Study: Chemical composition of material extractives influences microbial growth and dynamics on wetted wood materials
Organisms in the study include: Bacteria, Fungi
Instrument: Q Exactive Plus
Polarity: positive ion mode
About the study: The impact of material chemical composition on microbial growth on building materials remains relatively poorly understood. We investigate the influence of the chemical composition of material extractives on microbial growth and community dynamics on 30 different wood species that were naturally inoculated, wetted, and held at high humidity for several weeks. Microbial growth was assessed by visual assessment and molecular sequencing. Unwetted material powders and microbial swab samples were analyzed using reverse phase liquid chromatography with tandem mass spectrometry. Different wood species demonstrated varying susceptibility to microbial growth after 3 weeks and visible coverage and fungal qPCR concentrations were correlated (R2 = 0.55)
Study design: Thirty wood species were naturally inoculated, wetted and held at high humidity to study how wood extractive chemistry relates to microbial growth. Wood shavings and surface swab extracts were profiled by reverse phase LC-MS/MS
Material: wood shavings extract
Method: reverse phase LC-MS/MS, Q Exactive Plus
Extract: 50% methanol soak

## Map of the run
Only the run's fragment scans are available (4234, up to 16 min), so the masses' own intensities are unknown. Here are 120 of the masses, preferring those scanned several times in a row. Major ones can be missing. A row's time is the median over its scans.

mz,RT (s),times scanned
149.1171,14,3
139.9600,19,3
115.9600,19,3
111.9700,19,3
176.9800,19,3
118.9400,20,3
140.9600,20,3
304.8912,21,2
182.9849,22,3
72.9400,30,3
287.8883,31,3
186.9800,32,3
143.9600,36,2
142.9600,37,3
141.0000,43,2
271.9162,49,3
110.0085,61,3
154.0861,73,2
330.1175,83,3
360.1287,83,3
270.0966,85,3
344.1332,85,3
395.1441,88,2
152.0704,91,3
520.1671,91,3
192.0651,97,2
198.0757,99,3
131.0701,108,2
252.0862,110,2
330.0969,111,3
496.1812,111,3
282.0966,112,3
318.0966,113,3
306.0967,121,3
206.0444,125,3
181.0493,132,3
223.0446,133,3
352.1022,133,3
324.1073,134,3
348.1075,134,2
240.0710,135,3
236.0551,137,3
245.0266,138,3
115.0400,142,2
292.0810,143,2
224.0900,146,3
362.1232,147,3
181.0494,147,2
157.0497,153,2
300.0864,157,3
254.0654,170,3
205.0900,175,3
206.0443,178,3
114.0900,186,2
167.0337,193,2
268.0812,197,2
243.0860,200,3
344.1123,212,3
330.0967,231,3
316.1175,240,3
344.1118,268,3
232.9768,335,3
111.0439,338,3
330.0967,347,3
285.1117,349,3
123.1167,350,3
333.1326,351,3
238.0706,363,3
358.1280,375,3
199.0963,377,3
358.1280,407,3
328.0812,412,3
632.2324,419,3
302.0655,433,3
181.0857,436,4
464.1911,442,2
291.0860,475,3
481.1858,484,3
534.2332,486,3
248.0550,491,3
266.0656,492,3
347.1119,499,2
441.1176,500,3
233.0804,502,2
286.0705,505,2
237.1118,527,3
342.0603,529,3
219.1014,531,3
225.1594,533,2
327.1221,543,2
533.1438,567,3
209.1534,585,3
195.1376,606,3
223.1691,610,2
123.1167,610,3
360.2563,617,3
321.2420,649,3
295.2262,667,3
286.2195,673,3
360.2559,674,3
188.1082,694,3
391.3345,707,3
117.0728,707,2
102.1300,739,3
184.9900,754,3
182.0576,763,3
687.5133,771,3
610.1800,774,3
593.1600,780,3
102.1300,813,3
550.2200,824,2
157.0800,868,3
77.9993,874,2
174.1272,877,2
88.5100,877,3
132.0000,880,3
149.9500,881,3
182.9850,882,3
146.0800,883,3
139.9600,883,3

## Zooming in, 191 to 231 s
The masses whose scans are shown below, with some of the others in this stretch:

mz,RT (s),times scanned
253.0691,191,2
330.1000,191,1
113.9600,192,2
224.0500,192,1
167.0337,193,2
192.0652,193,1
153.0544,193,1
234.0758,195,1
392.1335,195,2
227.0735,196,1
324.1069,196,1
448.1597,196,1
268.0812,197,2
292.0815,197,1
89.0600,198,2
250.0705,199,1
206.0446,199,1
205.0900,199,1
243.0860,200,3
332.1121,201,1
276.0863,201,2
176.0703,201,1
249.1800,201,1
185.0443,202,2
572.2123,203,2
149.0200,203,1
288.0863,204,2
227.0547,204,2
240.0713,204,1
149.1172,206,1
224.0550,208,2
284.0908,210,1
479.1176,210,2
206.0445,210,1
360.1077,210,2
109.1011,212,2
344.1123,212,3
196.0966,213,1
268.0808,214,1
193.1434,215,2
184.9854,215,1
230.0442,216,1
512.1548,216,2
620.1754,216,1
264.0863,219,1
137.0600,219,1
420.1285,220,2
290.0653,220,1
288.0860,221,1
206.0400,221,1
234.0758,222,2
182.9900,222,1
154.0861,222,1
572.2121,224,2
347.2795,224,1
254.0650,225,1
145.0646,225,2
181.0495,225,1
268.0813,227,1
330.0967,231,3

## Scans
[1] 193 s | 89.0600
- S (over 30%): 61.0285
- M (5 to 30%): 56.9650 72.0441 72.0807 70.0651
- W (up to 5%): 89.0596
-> Composition C4H9O2+; not identified further. May be an in-source fragment. Estimated probability 0.98.
Peak assignments: 61.0285: C2H5O2+; 89.0596: C4H9O2+ (precursor)

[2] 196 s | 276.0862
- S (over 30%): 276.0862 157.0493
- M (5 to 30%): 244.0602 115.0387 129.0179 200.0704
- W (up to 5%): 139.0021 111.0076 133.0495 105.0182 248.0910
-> Best ion formula, uncertain: C14H14NO5+. Estimated probability 0.85.
Peak assignments: 105.0182: C3H5O4+; 111.0076: C5H3O3+; 115.0387: C5H7O3+; 129.0179: C5H5O4+; 133.0495: C5H9O4+; 157.0493: C7H9O4+; 200.0704: C12H10NO2+; 244.0602: C13H10NO4+; 248.0910: C13H14NO4+; 276.0862: C14H14NO5+ (precursor)

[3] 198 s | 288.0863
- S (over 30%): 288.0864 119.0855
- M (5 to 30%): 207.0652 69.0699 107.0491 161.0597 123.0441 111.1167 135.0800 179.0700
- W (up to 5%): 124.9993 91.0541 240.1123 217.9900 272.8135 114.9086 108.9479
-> Best ion formula, uncertain: C15H14NO5+. Estimated probability 0.59.
Peak assignments: 69.0699: C5H9+; 91.0541: C7H7+; 107.0491: C7H7O+; 119.0855: C9H11+; 123.0441: C7H7O2+; 135.0800: C9H11O+; 161.0597: C10H9O2+; 179.0700: C10H11O3+; 207.0652: C11H11O4+; 288.0864: C15H14NO5+ (precursor)

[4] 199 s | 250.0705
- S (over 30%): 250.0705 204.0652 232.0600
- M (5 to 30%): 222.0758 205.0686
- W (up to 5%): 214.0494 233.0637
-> Ion C12H12NO5+, likely [M+H]+ of C12H11NO5; structure open. Estimated probability 0.85.
Peak assignments: 204.0652: C11H10NO3+; 214.0494: C12H8NO3+; 222.0758: C11H12NO4+; 232.0600: C12H10NO4+; 250.0705: C12H12NO5+ (precursor)

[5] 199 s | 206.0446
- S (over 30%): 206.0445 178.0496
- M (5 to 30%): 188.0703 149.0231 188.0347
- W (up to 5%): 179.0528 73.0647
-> Ion C10H8NO4+, likely [M+H]+ of C10H7NO4; structure open. Estimated probability 0.99.
Peak assignments: 149.0231: C8H5O3+; 178.0496: C9H8NO3+; 188.0347: C10H6NO3+; 206.0445: C10H8NO4+ (precursor)

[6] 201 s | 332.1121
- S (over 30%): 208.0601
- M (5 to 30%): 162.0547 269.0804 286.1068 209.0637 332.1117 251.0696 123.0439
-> Ion C17H18NO6+, likely [M+H]+ of C17H17NO6; structure open. Estimated probability 0.99.
Peak assignments: 123.0439: C7H7O2+; 162.0547: C9H8NO2+; 208.0601: C10H10NO4+; 251.0696: C16H11O3+; 269.0804: C16H13O4+; 286.1068: C16H16NO4+; 332.1117: C17H18NO6+ (precursor)
Ranked candidates for C17H17NO6 [M+H]+: O=C(O)C1(Cc2ccc(O)c(O)c2)NCCc2cc(O)c(O)cc21: 0.16; O=C(O)C1Cc2cc(O)c(O)cc2C(Cc2ccc(O)c(O)c2)N1 (in silico): 0.16; none of these: 0.68

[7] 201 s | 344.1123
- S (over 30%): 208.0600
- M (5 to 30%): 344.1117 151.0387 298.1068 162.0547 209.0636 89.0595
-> Ion C18H18NO6+, likely [M+H]+ of C18H17NO6; structure open. Estimated probability 0.78.
Peak assignments: 89.0595: C4H9O2+; 151.0387: C8H7O3+; 162.0547: C9H8NO2+; 208.0600: C10H10NO4+; 298.1068: C17H16NO4+; 344.1117: C18H18NO6+ (precursor)

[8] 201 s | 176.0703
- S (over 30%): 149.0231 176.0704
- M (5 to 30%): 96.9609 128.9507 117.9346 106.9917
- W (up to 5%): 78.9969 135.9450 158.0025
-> Best ion formula, uncertain: C10H10NO2+. Much of the strong signal is not assigned to this ion.

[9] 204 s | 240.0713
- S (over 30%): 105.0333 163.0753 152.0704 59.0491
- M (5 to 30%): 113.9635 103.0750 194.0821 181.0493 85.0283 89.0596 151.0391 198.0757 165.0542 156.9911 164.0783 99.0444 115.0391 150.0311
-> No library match. No confident formula.

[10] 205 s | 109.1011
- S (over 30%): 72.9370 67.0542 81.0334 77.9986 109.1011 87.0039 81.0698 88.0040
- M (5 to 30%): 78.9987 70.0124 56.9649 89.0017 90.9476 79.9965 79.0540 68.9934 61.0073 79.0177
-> Best ion formula, uncertain: C8H13+. May be an in-source fragment. Much of the strong signal is not assigned to this ion.

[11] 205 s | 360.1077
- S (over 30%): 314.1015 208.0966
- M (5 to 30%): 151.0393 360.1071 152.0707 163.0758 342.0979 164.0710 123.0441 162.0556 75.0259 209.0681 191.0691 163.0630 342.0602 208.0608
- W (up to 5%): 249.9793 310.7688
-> Ion C18H18NO7+, likely [M+H]+ of C18H17NO7; structure open. Estimated probability 0.87.
Peak assignments: 123.0441: C7H7O2+; 151.0393: C8H7O3+; 152.0707: C8H10NO2+; 162.0556: C9H8NO2+; 163.0758: C10H11O2+; 164.0710: C9H10NO2+; 191.0691: C11H11O3+; 208.0608: C10H10NO4+; 208.0966: C11H14NO3+; 314.1015: C17H16NO5+; 342.0979: C18H16NO6+; 360.1071: C18H18NO7+ (precursor)

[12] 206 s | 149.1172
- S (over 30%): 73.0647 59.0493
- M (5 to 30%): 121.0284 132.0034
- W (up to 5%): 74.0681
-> Ion C7H17O3+, likely [M+H]+ of C7H16O3; structure open. Estimated probability 0.95.
Peak assignments: 59.0493: C3H7O+; 73.0647: C4H9O+

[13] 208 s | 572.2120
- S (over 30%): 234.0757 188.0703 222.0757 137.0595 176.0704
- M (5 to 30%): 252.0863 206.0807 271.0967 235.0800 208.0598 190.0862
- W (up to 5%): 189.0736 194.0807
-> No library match. Candidate ion formulas, none certain: C29H34NO11+, score 0.55. Assuming C29H34NO11+: assigned ions: 271.0967 C16H15O4+, 252.0863 C12H14NO5+, 234.0757 C12H12NO4+, 222.0757 C11H12NO4+, 208.0598 C10H10NO4+, 206.0807 C11H12NO3+, 194.0807 C10H12NO3+, 190.0862 C11H12NO2+, 188.0703 C11H10NO2+, 176.0704 C10H10NO2+, 137.0595 C8H9O2+.

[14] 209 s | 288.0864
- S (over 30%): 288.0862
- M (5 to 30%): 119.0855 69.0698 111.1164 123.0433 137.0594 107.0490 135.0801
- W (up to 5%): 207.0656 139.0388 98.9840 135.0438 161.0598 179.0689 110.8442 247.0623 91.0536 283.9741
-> Best ion formula, uncertain: C15H14NO5+. Estimated probability 0.59.
Peak assignments: 69.0698: C5H9+; 91.0536: C7H7+; 107.0490: C7H7O+; 119.0855: C9H11+; 123.0433: C7H7O2+; 135.0438: C8H7O2+; 135.0801: C9H11O+; 137.0594: C8H9O2+; 139.0388: C7H7O3+; 161.0598: C10H9O2+; 207.0656: C11H11O4+; 288.0862: C15H14NO5+ (precursor)

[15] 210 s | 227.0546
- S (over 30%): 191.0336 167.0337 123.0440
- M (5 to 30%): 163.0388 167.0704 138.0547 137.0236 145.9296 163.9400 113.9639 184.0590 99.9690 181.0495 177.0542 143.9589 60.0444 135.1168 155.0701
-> Ion C10H11O6+, likely [M+H]+ of C10H10O6; structure open. Estimated probability 0.96.
Peak assignments: 123.0440: C7H7O2+; 137.0236: C7H5O3+; 155.0701: C8H11O3+; 163.0388: C9H7O3+; 167.0337: C8H7O4+; 181.0495: C9H9O4+; 191.0336: C10H7O4+

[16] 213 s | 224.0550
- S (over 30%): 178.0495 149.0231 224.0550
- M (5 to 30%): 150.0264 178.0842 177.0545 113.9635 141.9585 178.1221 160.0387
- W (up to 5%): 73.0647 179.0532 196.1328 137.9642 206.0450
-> Ion C10H10NO5+, likely [M+H]+ of C10H9NO5; structure open. Estimated probability 0.92.
Peak assignments: 149.0231: C8H5O3+; 160.0387: C9H6NO2+; 178.0495: C9H8NO3+; 206.0450: C10H8NO4+; 224.0550: C10H10NO5+ (precursor)

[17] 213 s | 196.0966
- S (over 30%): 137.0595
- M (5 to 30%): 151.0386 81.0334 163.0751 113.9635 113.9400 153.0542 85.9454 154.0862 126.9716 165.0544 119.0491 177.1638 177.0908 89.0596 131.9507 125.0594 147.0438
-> Composition C10H14NO3+; not identified further. Estimated probability 1.00.
Peak assignments: 81.0334: C5H5O+; 89.0596: C4H9O2+; 119.0491: C8H7O+; 125.0594: C7H9O2+; 137.0595: C8H9O2+; 147.0438: C9H7O2+; 151.0386: C8H7O3+; 153.0542: C8H9O3+; 154.0862: C8H12NO2+; 165.0544: C9H9O3+

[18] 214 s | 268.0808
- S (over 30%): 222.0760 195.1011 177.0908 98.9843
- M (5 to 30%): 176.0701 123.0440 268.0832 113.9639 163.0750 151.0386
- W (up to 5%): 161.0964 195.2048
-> Ion C12H14NO6+, likely [M+H]+ of C12H13NO6; structure open. Estimated probability 0.94.
Peak assignments: 123.0440: C7H7O2+; 151.0386: C8H7O3+; 161.0964: C11H13O+; 163.0750: C10H11O2+; 176.0701: C10H10NO2+; 177.0908: C11H13O2+; 222.0760: C11H12NO4+; 268.0832: C12H14NO6+ (precursor)

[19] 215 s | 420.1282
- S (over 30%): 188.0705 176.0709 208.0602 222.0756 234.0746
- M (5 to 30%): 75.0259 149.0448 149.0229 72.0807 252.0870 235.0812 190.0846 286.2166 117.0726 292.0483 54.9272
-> Best ion formula, uncertain: C20H22NO9+. Estimated probability 0.51.
Peak assignments: 72.0807: C4H10N+; 149.0229: C8H5O3+; 149.0448: C5H9O5+; 176.0709: C10H10NO2+; 188.0705: C11H10NO2+; 208.0602: C10H10NO4+; 222.0756: C11H12NO4+; 234.0746: C12H12NO4+; 235.0812: C9H15O7+; 252.0870: C12H14NO5+

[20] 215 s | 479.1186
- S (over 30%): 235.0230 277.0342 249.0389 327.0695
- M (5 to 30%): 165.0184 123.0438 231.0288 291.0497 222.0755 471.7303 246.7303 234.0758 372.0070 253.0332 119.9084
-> Best ion formula, uncertain: C22H23O12+. Estimated probability 0.90.
Peak assignments: 123.0438: C7H7O2+; 165.0184: C8H5O4+; 231.0288: C12H7O5+; 235.0230: C11H7O6+; 249.0389: C12H9O6+; 253.0332: C11H9O7+; 277.0342: C13H9O7+; 291.0497: C14H11O7+; 327.0695: C14H15O9+

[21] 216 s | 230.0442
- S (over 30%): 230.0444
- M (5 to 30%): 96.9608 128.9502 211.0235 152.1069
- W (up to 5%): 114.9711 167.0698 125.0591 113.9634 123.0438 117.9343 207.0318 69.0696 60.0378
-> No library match. No confident formula.

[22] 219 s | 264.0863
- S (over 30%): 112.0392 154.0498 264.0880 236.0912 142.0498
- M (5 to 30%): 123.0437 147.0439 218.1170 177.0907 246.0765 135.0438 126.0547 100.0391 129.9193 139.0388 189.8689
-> Ion C13H14NO5+, likely [M+H]+ of C13H13NO5; structure open. Estimated probability 0.91.
Peak assignments: 100.0391: C4H6NO2+; 112.0392: C5H6NO2+; 123.0437: C7H7O2+; 126.0547: C6H8NO2+; 135.0438: C8H7O2+; 139.0388: C7H7O3+; 142.0498: C6H8NO3+; 147.0439: C9H7O2+; 154.0498: C7H8NO3+; 177.0907: C11H13O2+; 236.0912: C12H14NO4+; 246.0765: C13H12NO4+; 264.0880: C13H14NO5+ (precursor)

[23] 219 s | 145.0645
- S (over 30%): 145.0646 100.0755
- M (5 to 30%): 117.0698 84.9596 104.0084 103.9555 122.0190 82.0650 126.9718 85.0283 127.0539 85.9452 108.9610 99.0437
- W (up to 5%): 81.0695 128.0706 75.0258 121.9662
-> Composition C10H9O+; not identified further. This ion alone may not settle the call.

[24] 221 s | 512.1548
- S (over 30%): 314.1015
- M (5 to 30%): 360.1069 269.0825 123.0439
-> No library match. Candidate ion formulas, none certain: C26H26NO10+, score 0.55. Assuming C26H26NO10+: fragment formulas: 360.1069 C18H18NO7+, 314.1015 C17H16NO5+, 123.0439 C7H7O2+.

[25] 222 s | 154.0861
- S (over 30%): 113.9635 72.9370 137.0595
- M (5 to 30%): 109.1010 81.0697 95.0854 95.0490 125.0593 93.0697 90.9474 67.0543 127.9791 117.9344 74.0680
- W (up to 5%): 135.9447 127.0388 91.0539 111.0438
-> Ion C8H12NO2+, likely [M+NH4]+ of C8H8O2; structure open. Much of the strong signal is not assigned to this ion.

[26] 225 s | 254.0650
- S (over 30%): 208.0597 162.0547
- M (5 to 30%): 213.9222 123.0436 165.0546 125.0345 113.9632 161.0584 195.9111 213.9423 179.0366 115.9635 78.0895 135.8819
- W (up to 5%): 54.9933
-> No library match. Candidate ion formulas, none certain: C11H12NO6+, score 0.92. The first would be C11H11NO6 as [M+H]+. Assuming C11H12NO6+: fragment formulas: 208.0597 C10H10NO4+, 165.0546 C9H9O3+, 162.0547 C9H8NO2+, 123.0436 C7H7O2+. Losses from the precursor: CH2O2 to 208.0597.

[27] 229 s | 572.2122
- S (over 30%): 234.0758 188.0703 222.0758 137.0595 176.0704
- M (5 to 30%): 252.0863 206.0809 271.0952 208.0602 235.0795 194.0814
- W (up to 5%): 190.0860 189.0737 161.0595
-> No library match. Candidate ion formulas, none certain: C29H34NO11+, score 0.50.

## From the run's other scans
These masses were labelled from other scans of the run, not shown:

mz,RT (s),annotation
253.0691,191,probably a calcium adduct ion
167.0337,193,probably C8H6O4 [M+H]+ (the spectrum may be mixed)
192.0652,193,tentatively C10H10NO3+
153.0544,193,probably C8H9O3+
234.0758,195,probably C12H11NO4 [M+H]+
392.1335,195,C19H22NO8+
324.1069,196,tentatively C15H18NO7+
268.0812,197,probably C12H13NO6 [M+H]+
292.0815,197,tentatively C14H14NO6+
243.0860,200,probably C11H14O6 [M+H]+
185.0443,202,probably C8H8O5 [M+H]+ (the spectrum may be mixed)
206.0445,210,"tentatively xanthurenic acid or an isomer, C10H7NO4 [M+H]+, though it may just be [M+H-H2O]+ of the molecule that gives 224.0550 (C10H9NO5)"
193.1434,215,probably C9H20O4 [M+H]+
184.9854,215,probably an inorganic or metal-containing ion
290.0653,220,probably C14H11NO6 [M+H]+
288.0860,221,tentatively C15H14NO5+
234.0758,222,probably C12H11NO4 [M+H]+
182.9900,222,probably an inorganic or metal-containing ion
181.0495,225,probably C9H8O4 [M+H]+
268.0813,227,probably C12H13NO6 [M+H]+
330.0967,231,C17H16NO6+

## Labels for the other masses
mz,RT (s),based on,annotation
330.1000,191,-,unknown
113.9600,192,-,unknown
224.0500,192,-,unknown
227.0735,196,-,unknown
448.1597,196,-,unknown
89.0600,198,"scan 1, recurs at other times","C4H9O2+ (perhaps background, or a peak's tail)"
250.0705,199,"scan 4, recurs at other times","probably C12H11NO5 [M+H]+ (perhaps background, or a peak's tail)"
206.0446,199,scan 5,probably C10H7NO4 [M+H]+
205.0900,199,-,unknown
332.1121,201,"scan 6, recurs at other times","probably C17H17NO6 [M+H]+ (perhaps background, or a peak's tail)"
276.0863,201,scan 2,tentatively C14H14NO5+
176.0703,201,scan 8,tentatively C10H10NO2+ (the spectrum may be mixed)
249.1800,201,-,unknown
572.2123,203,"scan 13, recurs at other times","unknown (perhaps background, or a peak's tail)"
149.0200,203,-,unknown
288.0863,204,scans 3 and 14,tentatively C15H14NO5+
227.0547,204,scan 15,probably C10H10O6 [M+H]+
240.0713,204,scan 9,unknown
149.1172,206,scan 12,probably C7H16O3 [M+H]+
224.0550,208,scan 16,probably C10H9NO5 [M+H]+
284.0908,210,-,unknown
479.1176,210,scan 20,tentatively C22H23O12+
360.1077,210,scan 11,probably C18H17NO7 [M+H]+
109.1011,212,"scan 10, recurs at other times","tentatively C8H13+ (the spectrum may be mixed) (perhaps background, or a peak's tail)"
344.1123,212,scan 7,probably C18H17NO6 [M+H]+
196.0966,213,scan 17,C10H14NO3+
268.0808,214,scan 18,probably C12H13NO6 [M+H]+
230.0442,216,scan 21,unknown
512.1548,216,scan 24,unknown
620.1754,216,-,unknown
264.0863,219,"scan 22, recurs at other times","probably C13H13NO5 [M+H]+ (perhaps background, or a peak's tail)"
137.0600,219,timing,probably [M+H]+ of the molecule that gives 154.0861 (C8H8O2)
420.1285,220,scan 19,tentatively C20H22NO9+
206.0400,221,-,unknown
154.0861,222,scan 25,probably C8H8O2 [M+NH4]+ (the spectrum may be mixed)
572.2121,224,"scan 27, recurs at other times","unknown (perhaps background, or a peak's tail)"
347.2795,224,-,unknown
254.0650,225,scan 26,unknown
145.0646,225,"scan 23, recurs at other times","probably C10H9O+ (perhaps background, or a peak's tail)"

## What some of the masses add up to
- At 222 s, 2 masses probably come from one molecule, C8H8O2: 154.0861 [M+NH4]+ and 137.0600 [M+H]+.